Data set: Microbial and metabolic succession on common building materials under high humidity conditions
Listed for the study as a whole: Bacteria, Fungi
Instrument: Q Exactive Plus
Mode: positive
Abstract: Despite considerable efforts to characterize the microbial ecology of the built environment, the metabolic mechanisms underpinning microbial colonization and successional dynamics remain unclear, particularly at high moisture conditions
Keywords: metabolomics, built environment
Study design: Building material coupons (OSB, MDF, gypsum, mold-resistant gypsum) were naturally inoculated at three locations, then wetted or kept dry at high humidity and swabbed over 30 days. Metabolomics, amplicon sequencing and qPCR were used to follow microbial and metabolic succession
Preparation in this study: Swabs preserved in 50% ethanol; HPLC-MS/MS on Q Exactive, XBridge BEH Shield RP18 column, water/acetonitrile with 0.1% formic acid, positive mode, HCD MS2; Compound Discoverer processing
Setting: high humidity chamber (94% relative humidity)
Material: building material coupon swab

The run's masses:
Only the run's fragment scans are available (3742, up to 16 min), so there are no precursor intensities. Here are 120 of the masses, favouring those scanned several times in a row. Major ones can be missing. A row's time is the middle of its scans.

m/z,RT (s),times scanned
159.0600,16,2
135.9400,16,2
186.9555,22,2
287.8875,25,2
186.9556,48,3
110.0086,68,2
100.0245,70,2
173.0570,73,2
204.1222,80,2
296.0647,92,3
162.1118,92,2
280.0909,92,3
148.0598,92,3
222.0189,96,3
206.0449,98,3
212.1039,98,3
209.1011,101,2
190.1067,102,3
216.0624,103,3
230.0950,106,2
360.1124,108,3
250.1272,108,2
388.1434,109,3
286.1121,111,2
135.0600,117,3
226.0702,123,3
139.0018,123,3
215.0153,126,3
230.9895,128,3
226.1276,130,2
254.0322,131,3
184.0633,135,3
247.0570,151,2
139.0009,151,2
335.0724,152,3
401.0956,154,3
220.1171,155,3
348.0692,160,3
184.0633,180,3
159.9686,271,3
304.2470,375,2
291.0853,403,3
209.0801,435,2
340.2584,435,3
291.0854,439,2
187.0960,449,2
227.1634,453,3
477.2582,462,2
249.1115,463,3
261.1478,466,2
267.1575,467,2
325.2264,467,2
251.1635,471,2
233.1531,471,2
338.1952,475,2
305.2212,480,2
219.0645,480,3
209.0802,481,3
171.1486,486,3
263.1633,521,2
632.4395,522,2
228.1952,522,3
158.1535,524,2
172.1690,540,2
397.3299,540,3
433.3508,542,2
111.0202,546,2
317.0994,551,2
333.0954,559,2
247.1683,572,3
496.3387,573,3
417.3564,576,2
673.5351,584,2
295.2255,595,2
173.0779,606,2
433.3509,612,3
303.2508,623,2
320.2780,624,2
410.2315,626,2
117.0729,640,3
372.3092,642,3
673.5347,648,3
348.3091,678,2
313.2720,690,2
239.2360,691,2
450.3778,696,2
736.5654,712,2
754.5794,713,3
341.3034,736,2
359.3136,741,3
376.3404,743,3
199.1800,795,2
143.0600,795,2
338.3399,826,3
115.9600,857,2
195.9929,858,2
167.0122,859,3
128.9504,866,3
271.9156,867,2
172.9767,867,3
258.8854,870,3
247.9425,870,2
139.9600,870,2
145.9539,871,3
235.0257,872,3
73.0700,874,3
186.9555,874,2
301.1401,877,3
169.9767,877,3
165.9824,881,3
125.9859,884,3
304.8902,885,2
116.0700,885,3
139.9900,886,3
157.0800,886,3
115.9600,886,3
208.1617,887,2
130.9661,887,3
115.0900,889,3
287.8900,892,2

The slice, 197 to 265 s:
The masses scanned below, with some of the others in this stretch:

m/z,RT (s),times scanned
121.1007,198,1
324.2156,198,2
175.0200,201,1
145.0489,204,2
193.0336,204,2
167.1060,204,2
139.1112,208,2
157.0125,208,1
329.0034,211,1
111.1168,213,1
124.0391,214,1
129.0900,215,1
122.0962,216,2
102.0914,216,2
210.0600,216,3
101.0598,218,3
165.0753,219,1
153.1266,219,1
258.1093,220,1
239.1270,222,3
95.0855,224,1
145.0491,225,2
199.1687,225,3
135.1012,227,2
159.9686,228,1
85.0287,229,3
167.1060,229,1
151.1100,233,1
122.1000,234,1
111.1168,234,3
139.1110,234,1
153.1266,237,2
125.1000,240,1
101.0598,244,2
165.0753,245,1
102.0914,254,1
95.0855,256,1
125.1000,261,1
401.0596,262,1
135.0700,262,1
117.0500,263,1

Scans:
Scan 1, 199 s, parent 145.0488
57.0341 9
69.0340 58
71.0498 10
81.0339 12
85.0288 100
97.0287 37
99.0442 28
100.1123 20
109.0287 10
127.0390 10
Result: The ion is C6H9O4+. Estimated probability 1.00.
Annotated peaks:
  57.0341: C3H5O+
  69.0340: C4H5O+
  71.0498: C4H7O+
  81.0339: C5H5O+
  85.0288: C4H5O2+
  97.0287: C5H5O2+
  99.0442: C5H7O2+
  109.0287: C6H5O2+
  127.0390: C6H7O3+

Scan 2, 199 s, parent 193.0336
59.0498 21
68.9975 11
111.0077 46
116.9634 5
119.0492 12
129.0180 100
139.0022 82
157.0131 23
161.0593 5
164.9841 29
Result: Formula C6H8O7, ion [M+H]+. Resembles Citric acid (O=C(O)CC(O)(CC(=O)O)C(=O)O) but not peak for peak; possibly an isomer.
Annotated peaks:
  68.9975: C3HO2+
  111.0077: C5H3O3+
  129.0180: C5H5O4+
  157.0131: C6H5O5+

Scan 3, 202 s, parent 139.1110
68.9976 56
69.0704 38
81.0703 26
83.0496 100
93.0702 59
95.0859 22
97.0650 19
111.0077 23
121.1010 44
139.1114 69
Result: The ion is C9H15O+. Estimated probability 0.92.
Annotated peaks:
  69.0704: C5H9+
  81.0703: C6H9+
  83.0496: C5H7O+
  93.0702: C7H9+
  95.0859: C7H11+
  97.0650: C6H9O+
  121.1010: C9H13+
  139.1114: C9H15O+ precursor

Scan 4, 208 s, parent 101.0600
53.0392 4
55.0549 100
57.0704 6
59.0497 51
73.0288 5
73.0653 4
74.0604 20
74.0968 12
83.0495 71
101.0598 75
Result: The ion is C5H9O2+. May be an in-source fragment. Estimated probability 1.00.
Annotated peaks:
  53.0392: C4H5+
  55.0549: C4H7+
  57.0704: C4H9+
  59.0497: C3H7O+
  73.0288: C3H5O2+
  73.0653: C4H9O+
  83.0495: C5H7O+
  101.0598: C5H9O2+ precursor

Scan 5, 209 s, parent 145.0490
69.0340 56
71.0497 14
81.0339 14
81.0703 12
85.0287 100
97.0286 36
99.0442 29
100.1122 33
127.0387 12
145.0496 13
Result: The ion is C6H9O4+. Estimated probability 0.99.
Annotated peaks:
  69.0340: C4H5O+
  71.0497: C4H7O+
  81.0339: C5H5O+
  85.0287: C4H5O2+
  97.0286: C5H5O2+
  99.0442: C5H7O2+
  127.0387: C6H7O3+
  145.0496: C6H9O4+ precursor

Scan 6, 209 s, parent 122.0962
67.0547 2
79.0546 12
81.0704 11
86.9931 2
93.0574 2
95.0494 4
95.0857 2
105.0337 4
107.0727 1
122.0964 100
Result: The ion is C8H12N+. Estimated probability 0.93.
Annotated peaks:
  67.0547: C5H7+
  79.0546: C6H7+
  81.0704: C6H9+
  93.0574: C6H7N+•
  95.0857: C7H11+
  107.0727: C7H9N+•
  122.0964: C8H12N+ precursor

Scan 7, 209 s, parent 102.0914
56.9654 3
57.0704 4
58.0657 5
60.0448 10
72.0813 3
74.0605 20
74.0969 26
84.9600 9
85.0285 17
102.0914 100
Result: The ion is C5H12NO+. Estimated probability 0.96.
Annotated peaks:
  57.0704: C4H9+
  58.0657: C3H8N+
  60.0448: C2H6NO+
  72.0813: C4H10N+
  74.0605: C3H8NO+
  74.0969: C4H12N+
  102.0914: C5H12NO+ precursor

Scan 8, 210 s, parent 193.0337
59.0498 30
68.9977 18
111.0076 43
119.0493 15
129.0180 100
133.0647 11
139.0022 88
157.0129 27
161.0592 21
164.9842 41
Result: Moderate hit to Citric acid, O=C(O)CC(O)(CC(=O)O)C(=O)O; C6H8O7 as [M+H]+. The formula is firmer than the structure.
Annotated peaks:
  68.9977: C3HO2+
  111.0076: C5H3O3+
  129.0180: C5H5O4+
  157.0129: C6H5O5+

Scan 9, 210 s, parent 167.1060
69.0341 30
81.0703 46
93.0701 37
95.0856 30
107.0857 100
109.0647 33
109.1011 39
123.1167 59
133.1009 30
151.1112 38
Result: C10H15O2+; most likely C10H14O2 as [M+H]+. No structure assigned. Estimated probability 0.75.
Structure candidates for C10H14O2 [M+H]+, most likely first:
  7% Nepetalactone, CC1=COC(=O)C2C(C)CCC12
  4% Wine lactone, CC1=CC2OC(=O)C(C)C2CC1
  89% not listed
Annotated peaks:
  69.0341: C4H5O+
  81.0703: C6H9+
  93.0701: C7H9+
  95.0856: C7H11+
  107.0857: C8H11+
  109.0647: C7H9O+
  109.1011: C8H13+
  123.1167: C9H15+

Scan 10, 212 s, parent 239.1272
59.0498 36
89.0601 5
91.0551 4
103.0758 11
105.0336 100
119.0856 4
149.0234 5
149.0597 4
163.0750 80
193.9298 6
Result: C13H19O4+; most likely C13H18O4 as [M+H]+. No structure assigned. Estimated probability 0.99.
Structure candidates for C13H18O4 [M+H]+, most likely first:
  14% 2-[2-(2-methoxyethoxy)ethoxy]-1-phenylethanone, COCCOCCOCC(=O)c1ccccc1
  9% 1-(2-hydroxypropoxy)propan-2-yl benzoate, CC(O)COCC(C)OC(=O)c1ccccc1
  77% not listed
Annotated peaks:
  59.0498: C3H7O+
  89.0601: C4H9O2+
  103.0758: C5H11O2+
  105.0336: C7H5O+
  119.0856: C9H11+
  163.0750: C10H11O2+

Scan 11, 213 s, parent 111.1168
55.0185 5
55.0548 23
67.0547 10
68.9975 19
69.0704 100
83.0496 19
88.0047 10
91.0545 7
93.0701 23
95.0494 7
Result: The ion is C8H15+. Estimated probability 1.00.
Annotated peaks:
  55.0548: C4H7+
  67.0547: C5H7+
  69.0704: C5H9+

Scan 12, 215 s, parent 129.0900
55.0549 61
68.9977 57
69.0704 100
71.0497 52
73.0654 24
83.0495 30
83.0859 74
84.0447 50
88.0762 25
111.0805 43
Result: C7H13O2+; most likely C7H12O2 as [M+H]+. No structure assigned. Estimated probability 0.91.
Annotated peaks:
  55.0549: C4H7+
  69.0704: C5H9+
  71.0497: C4H7O+
  73.0654: C4H9O+
  83.0495: C5H7O+
  83.0859: C6H11+
  111.0805: C7H11O+

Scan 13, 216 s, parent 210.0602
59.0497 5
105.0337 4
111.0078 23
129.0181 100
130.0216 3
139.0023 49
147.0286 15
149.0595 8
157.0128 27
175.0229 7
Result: C6H8O7, seen as [M+NH4]+. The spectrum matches Citric acid, O=C(O)CC(O)(CC(=O)O)C(=O)O (MSI level 2). (Organic acids and derivatives / Carboxylic acids and derivatives).
Annotated peaks:
  111.0078: C5H3O3+
  129.0181: C5H5O4+
  147.0286: C5H7O5+
  157.0128: C6H5O5+
  175.0229: C6H7O6+

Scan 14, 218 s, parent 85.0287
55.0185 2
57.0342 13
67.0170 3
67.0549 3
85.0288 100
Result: The ion is C4H5O2+. Estimated probability 1.00.
Annotated peaks:
  55.0185: C3H3O+
  57.0342: C3H5O+
  67.0170: C4H3O+
  85.0288: C4H5O2+ precursor

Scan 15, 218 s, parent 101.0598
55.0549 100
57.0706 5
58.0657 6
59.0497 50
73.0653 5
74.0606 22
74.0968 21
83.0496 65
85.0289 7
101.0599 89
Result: The ion is C5H9O2+. May be an in-source fragment. Estimated probability 1.00.
Annotated peaks:
  55.0549: C4H7+
  57.0706: C4H9+
  59.0497: C3H7O+
  73.0653: C4H9O+
  83.0496: C5H7O+
  85.0289: C4H5O2+
  101.0599: C5H9O2+ precursor

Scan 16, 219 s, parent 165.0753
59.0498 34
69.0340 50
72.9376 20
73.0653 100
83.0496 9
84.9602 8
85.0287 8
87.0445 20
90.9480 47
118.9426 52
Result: C6H13O5+; most likely C6H12O5 as [M+H]+. No structure assigned. Estimated probability 0.92.
Structure candidates for C6H12O5 [M+H]+, most likely first:
  6% Rhamnose, CC1OC(O)C(O)C(O)C1O
  6% 1,5-anhydro-glucitol, OCC1OCC(O)C(O)C1O
  6% 2-deoxyglucose, O=CCC(O)C(O)C(O)CO
  5% Rhamnofuranose, CC(O)C1OC(O)C(O)C1O
  5% Arabino-2-deoxyhexose, OCC1OC(O)CC(O)C1O
  72% not listed
Annotated peaks:
  59.0498: C3H7O+
  69.0340: C4H5O+
  73.0653: C4H9O+
  83.0496: C5H7O+
  85.0287: C4H5O2+
  87.0445: C4H7O2+

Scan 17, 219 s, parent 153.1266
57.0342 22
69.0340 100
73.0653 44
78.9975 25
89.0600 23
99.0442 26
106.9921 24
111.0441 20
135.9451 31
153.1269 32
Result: The ion is C10H17O+. Estimated probability 1.00.
Annotated peaks:
  57.0342: C3H5O+
  69.0340: C4H5O+
  73.0653: C4H9O+
  153.1269: C10H17O+ precursor

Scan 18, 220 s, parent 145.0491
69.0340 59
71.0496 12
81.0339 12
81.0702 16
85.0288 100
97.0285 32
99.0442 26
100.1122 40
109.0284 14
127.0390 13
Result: The ion is C6H9O4+. Estimated probability 0.99.
Annotated peaks:
  69.0340: C4H5O+
  71.0496: C4H7O+
  81.0339: C5H5O+
  85.0288: C4H5O2+
  97.0285: C5H5O2+
  99.0442: C5H7O2+
  109.0284: C6H5O2+
  127.0390: C6H7O3+

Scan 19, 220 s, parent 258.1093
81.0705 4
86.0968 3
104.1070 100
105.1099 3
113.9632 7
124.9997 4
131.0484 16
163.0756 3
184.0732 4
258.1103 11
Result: The ion is C8H21NO6P+. Estimated probability 0.99. Class: Glycerophospholipids.
Annotated peaks:
  104.1070: C5H14NO+
  184.0732: C5H15NO4P+
  258.1103: C8H21NO6P+ precursor

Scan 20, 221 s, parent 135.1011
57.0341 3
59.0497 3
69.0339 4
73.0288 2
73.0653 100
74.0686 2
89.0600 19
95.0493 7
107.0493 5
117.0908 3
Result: The ion is C6H15O3+. Estimated probability 1.00. Class: Organooxygen compounds.
Annotated peaks:
  69.0339: C4H5O+
  73.0653: C4H9O+
  89.0600: C4H9O2+

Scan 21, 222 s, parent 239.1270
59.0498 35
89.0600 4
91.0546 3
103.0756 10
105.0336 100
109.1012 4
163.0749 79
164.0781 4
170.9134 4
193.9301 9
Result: C13H19O4+; most likely C13H18O4 as [M+H]+. No structure assigned. Estimated probability 0.98.
Structure candidates for C13H18O4 [M+H]+, most likely first:
  14% 2-[2-(2-methoxyethoxy)ethoxy]-1-phenylethanone, COCCOCCOCC(=O)c1ccccc1
  9% 1-(2-hydroxypropoxy)propan-2-yl benzoate, CC(O)COCC(C)OC(=O)c1ccccc1
  77% not listed
Annotated peaks:
  59.0498: C3H7O+
  89.0600: C4H9O2+
  103.0756: C5H11O2+
  105.0336: C7H5O+
  163.0749: C10H11O2+

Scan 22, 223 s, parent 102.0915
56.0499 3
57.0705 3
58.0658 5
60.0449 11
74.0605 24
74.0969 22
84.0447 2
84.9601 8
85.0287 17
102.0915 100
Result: The ion is C5H12NO+. Estimated probability 0.96.
Annotated peaks:
  56.0499: C3H6N+
  57.0705: C4H9+
  58.0658: C3H8N+
  60.0449: C2H6NO+
  74.0605: C3H8NO+
  74.0969: C4H12N+
  102.0915: C5H12NO+ precursor

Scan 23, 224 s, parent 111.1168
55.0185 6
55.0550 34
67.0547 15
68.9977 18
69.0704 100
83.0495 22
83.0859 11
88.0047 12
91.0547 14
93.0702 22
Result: The ion is C8H15+. Estimated probability 1.00.
Annotated peaks:
  55.0550: C4H7+
  67.0547: C5H7+
  69.0704: C5H9+
  83.0859: C6H11+

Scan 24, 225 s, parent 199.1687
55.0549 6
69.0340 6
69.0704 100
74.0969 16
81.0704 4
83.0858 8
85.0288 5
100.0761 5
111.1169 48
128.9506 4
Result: The ion is C12H23O2+. Estimated probability 1.00.
Annotated peaks:
  55.0549: C4H7+
  69.0340: C4H5O+
  69.0704: C5H9+
  81.0704: C6H9+
  83.0858: C6H11+
  85.0288: C4H5O2+
  111.1169: C8H15+

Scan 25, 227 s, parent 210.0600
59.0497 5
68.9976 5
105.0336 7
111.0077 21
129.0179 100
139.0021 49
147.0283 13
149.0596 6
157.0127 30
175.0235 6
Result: [M+NH4]+, C6H8O7, O=C(O)CC(O)(CC(=O)O)C(=O)O, Citric acid [level 2].
Annotated peaks:
  68.9976: C3HO2+
  111.0077: C5H3O3+
  129.0179: C5H5O4+
  147.0283: C5H7O5+
  157.0127: C6H5O5+
  175.0235: C6H7O6+

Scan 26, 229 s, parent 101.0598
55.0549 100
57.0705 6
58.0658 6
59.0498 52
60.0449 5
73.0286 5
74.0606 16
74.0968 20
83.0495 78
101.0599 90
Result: The ion is C5H9O2+. Estimated probability 1.00.
Annotated peaks:
  55.0549: C4H7+
  57.0705: C4H9+
  59.0498: C3H7O+
  73.0286: C3H5O2+
  83.0495: C5H7O+
  101.0599: C5H9O2+ precursor

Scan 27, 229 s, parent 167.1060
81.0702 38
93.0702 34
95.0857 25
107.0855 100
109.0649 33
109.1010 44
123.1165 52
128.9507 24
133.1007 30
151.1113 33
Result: C10H15O2+; most likely C10H14O2 as [M+H]+. No structure assigned. Estimated probability 0.75.
Structure candidates for C10H14O2 [M+H]+, most likely first:
  7% Nepetalactone, CC1=COC(=O)C2C(C)CCC12
  4% Wine lactone, CC1=CC2OC(=O)C(C)C2CC1
  89% not listed
Annotated peaks:
  81.0702: C6H9+
  93.0702: C7H9+
  95.0857: C7H11+
  107.0855: C8H11+
  109.0649: C7H9O+
  109.1010: C8H13+
  123.1165: C9H15+

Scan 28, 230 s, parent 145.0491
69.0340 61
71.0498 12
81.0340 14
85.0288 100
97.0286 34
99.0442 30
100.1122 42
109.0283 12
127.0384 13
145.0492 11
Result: The ion is C6H9O4+. Estimated probability 0.99.
Annotated peaks:
  69.0340: C4H5O+
  71.0498: C4H7O+
  81.0340: C5H5O+
  85.0288: C4H5O2+
  97.0286: C5H5O2+
  99.0442: C5H7O2+
  109.0283: C6H5O2+
  127.0384: C6H7O3+
  145.0492: C6H9O4+ precursor

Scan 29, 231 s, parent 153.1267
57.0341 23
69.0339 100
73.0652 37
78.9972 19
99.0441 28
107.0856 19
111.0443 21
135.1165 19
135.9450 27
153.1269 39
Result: The ion is C10H17O+. Estimated probability 1.00.
Annotated peaks:
  57.0341: C3H5O+
  69.0339: C4H5O+
  73.0652: C4H9O+
  107.0856: C8H11+
  135.1165: C10H15+
  153.1269: C10H17O+ precursor

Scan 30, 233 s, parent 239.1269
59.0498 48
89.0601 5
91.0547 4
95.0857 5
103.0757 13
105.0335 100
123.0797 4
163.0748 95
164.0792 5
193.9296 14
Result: C13H19O4+; most likely C13H18O4 as [M+H]+. No structure assigned. Estimated probability 0.98.
Structure candidates for C13H18O4 [M+H]+, most likely first:
  14% 2-[2-(2-methoxyethoxy)ethoxy]-1-phenylethanone, COCCOCCOCC(=O)c1ccccc1
  9% 1-(2-hydroxypropoxy)propan-2-yl benzoate, CC(O)COCC(C)OC(=O)c1ccccc1
  77% not listed
Annotated peaks:
  59.0498: C3H7O+
  89.0601: C4H9O2+
  91.0547: C7H7+
  95.0857: C7H11+
  103.0757: C5H11O2+
  105.0335: C7H5O+
  163.0748: C10H11O2+

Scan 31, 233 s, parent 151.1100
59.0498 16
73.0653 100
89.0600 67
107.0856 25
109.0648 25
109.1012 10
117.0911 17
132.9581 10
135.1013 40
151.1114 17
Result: The ion is C10H15O+. Estimated probability 0.92.
Annotated peaks:
  59.0498: C3H7O+
  73.0653: C4H9O+
  107.0856: C8H11+
  109.0648: C7H9O+
  109.1012: C8H13+
  151.1114: C10H15O+ precursor

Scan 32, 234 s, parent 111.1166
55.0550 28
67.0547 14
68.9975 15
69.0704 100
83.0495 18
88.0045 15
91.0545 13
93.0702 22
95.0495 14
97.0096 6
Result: The ion is C8H15+. Estimated probability 1.00.
Annotated peaks:
  55.0550: C4H7+
  67.0547: C5H7+
  69.0704: C5H9+

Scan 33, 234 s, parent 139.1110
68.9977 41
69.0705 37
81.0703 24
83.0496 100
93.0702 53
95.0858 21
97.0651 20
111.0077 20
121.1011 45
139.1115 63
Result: The ion is C9H15O+. Estimated probability 1.00.
Annotated peaks:
  69.0705: C5H9+
  81.0703: C6H9+
  83.0496: C5H7O+
  93.0702: C7H9+
  95.0858: C7H11+
  97.0651: C6H9O+
  121.1011: C9H13+
  139.1115: C9H15O+ precursor

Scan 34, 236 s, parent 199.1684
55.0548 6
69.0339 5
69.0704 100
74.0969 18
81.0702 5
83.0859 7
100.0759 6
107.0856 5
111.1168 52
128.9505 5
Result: The ion is C12H23O2+. Estimated probability 1.00.
Annotated peaks:
  55.0548: C4H7+
  69.0339: C4H5O+
  69.0704: C5H9+
  81.0702: C6H9+
  83.0859: C6H11+
  107.0856: C8H11+
  111.1168: C8H15+

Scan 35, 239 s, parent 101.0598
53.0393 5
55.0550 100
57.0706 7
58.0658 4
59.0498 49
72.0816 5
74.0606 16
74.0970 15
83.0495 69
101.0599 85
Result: C5H9O2+; most likely C5H8O2 as [M+H]+. No structure assigned. Estimated probability 0.97.
Structure candidates for C5H8O2 [M+H]+, most likely first:
  35% Acetylacetone, CC(=O)CC(C)=O
  10% 4-Oxopentanal, CC(=O)CCC=O
  9% Glutaraldehyde, O=CCCCC=O
  46% not listed
Annotated peaks:
  53.0393: C4H5+
  55.0550: C4H7+
  57.0706: C4H9+
  59.0498: C3H7O+
  83.0495: C5H7O+
  101.0599: C5H9O2+ precursor

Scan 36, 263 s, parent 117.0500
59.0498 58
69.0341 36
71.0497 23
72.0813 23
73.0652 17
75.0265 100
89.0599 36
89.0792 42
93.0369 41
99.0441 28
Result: Formula: undetermined. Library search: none.

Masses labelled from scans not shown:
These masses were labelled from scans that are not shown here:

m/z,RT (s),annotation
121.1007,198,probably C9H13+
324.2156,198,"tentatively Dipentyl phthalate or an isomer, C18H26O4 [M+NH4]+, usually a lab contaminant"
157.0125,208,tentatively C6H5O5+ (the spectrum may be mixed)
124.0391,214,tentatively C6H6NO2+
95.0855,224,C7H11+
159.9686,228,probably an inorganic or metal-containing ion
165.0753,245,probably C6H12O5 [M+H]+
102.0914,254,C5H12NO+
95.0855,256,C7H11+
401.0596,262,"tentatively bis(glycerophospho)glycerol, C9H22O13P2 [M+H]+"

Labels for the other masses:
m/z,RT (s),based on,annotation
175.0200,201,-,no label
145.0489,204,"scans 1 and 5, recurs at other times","C6H9O4+ (perhaps background, or a peak's tail)"
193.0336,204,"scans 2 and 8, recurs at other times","tentatively Citric acid or an isomer, C6H8O7 [M+H]+ (perhaps background, or a peak's tail)"
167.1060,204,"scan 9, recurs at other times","probably C10H14O2 [M+H]+ (perhaps background, or a peak's tail)"
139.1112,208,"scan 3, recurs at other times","C9H15O+ (perhaps background, or a peak's tail)"
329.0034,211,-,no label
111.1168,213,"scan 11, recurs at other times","C8H15+ (perhaps background, or a peak's tail)"
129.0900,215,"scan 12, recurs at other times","probably C7H12O2 [M+H]+ (perhaps background, or a peak's tail)"
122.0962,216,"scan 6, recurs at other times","C8H12N+ (perhaps background, or a peak's tail)"
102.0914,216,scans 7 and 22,C5H12NO+
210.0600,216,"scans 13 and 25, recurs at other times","putatively Citric acid, C6H8O7 [M+NH4]+ (perhaps background, or a peak's tail)"
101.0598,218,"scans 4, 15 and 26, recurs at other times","C5H9O2+ (perhaps background, or a peak's tail)"
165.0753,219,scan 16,probably C6H12O5 [M+H]+
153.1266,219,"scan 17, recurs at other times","C10H17O+ (perhaps background, or a peak's tail)"
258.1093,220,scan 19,C8H21NO6P+
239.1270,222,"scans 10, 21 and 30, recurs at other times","probably C13H18O4 [M+H]+ (perhaps background, or a peak's tail)"
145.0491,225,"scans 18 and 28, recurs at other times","C6H9O4+ (perhaps background, or a peak's tail)"
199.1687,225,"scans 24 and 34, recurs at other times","C12H23O2+ (perhaps background, or a peak's tail)"
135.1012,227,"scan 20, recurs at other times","C6H15O3+ (perhaps background, or a peak's tail)"
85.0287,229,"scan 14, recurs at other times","C4H5O2+ (perhaps background, or a peak's tail)"
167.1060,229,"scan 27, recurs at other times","probably C10H14O2 [M+H]+ (perhaps background, or a peak's tail)"
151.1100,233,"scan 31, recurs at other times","C10H15O+ (perhaps background, or a peak's tail)"
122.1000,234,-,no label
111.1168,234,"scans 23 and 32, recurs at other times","C8H15+ (perhaps background, or a peak's tail)"
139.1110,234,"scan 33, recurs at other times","C9H15O+ (perhaps background, or a peak's tail)"
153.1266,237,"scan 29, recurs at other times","C10H17O+ (perhaps background, or a peak's tail)"
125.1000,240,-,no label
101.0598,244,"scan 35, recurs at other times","probably C5H8O2 [M+H]+ (perhaps background, or a peak's tail)"
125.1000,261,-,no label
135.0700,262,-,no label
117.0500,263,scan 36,no label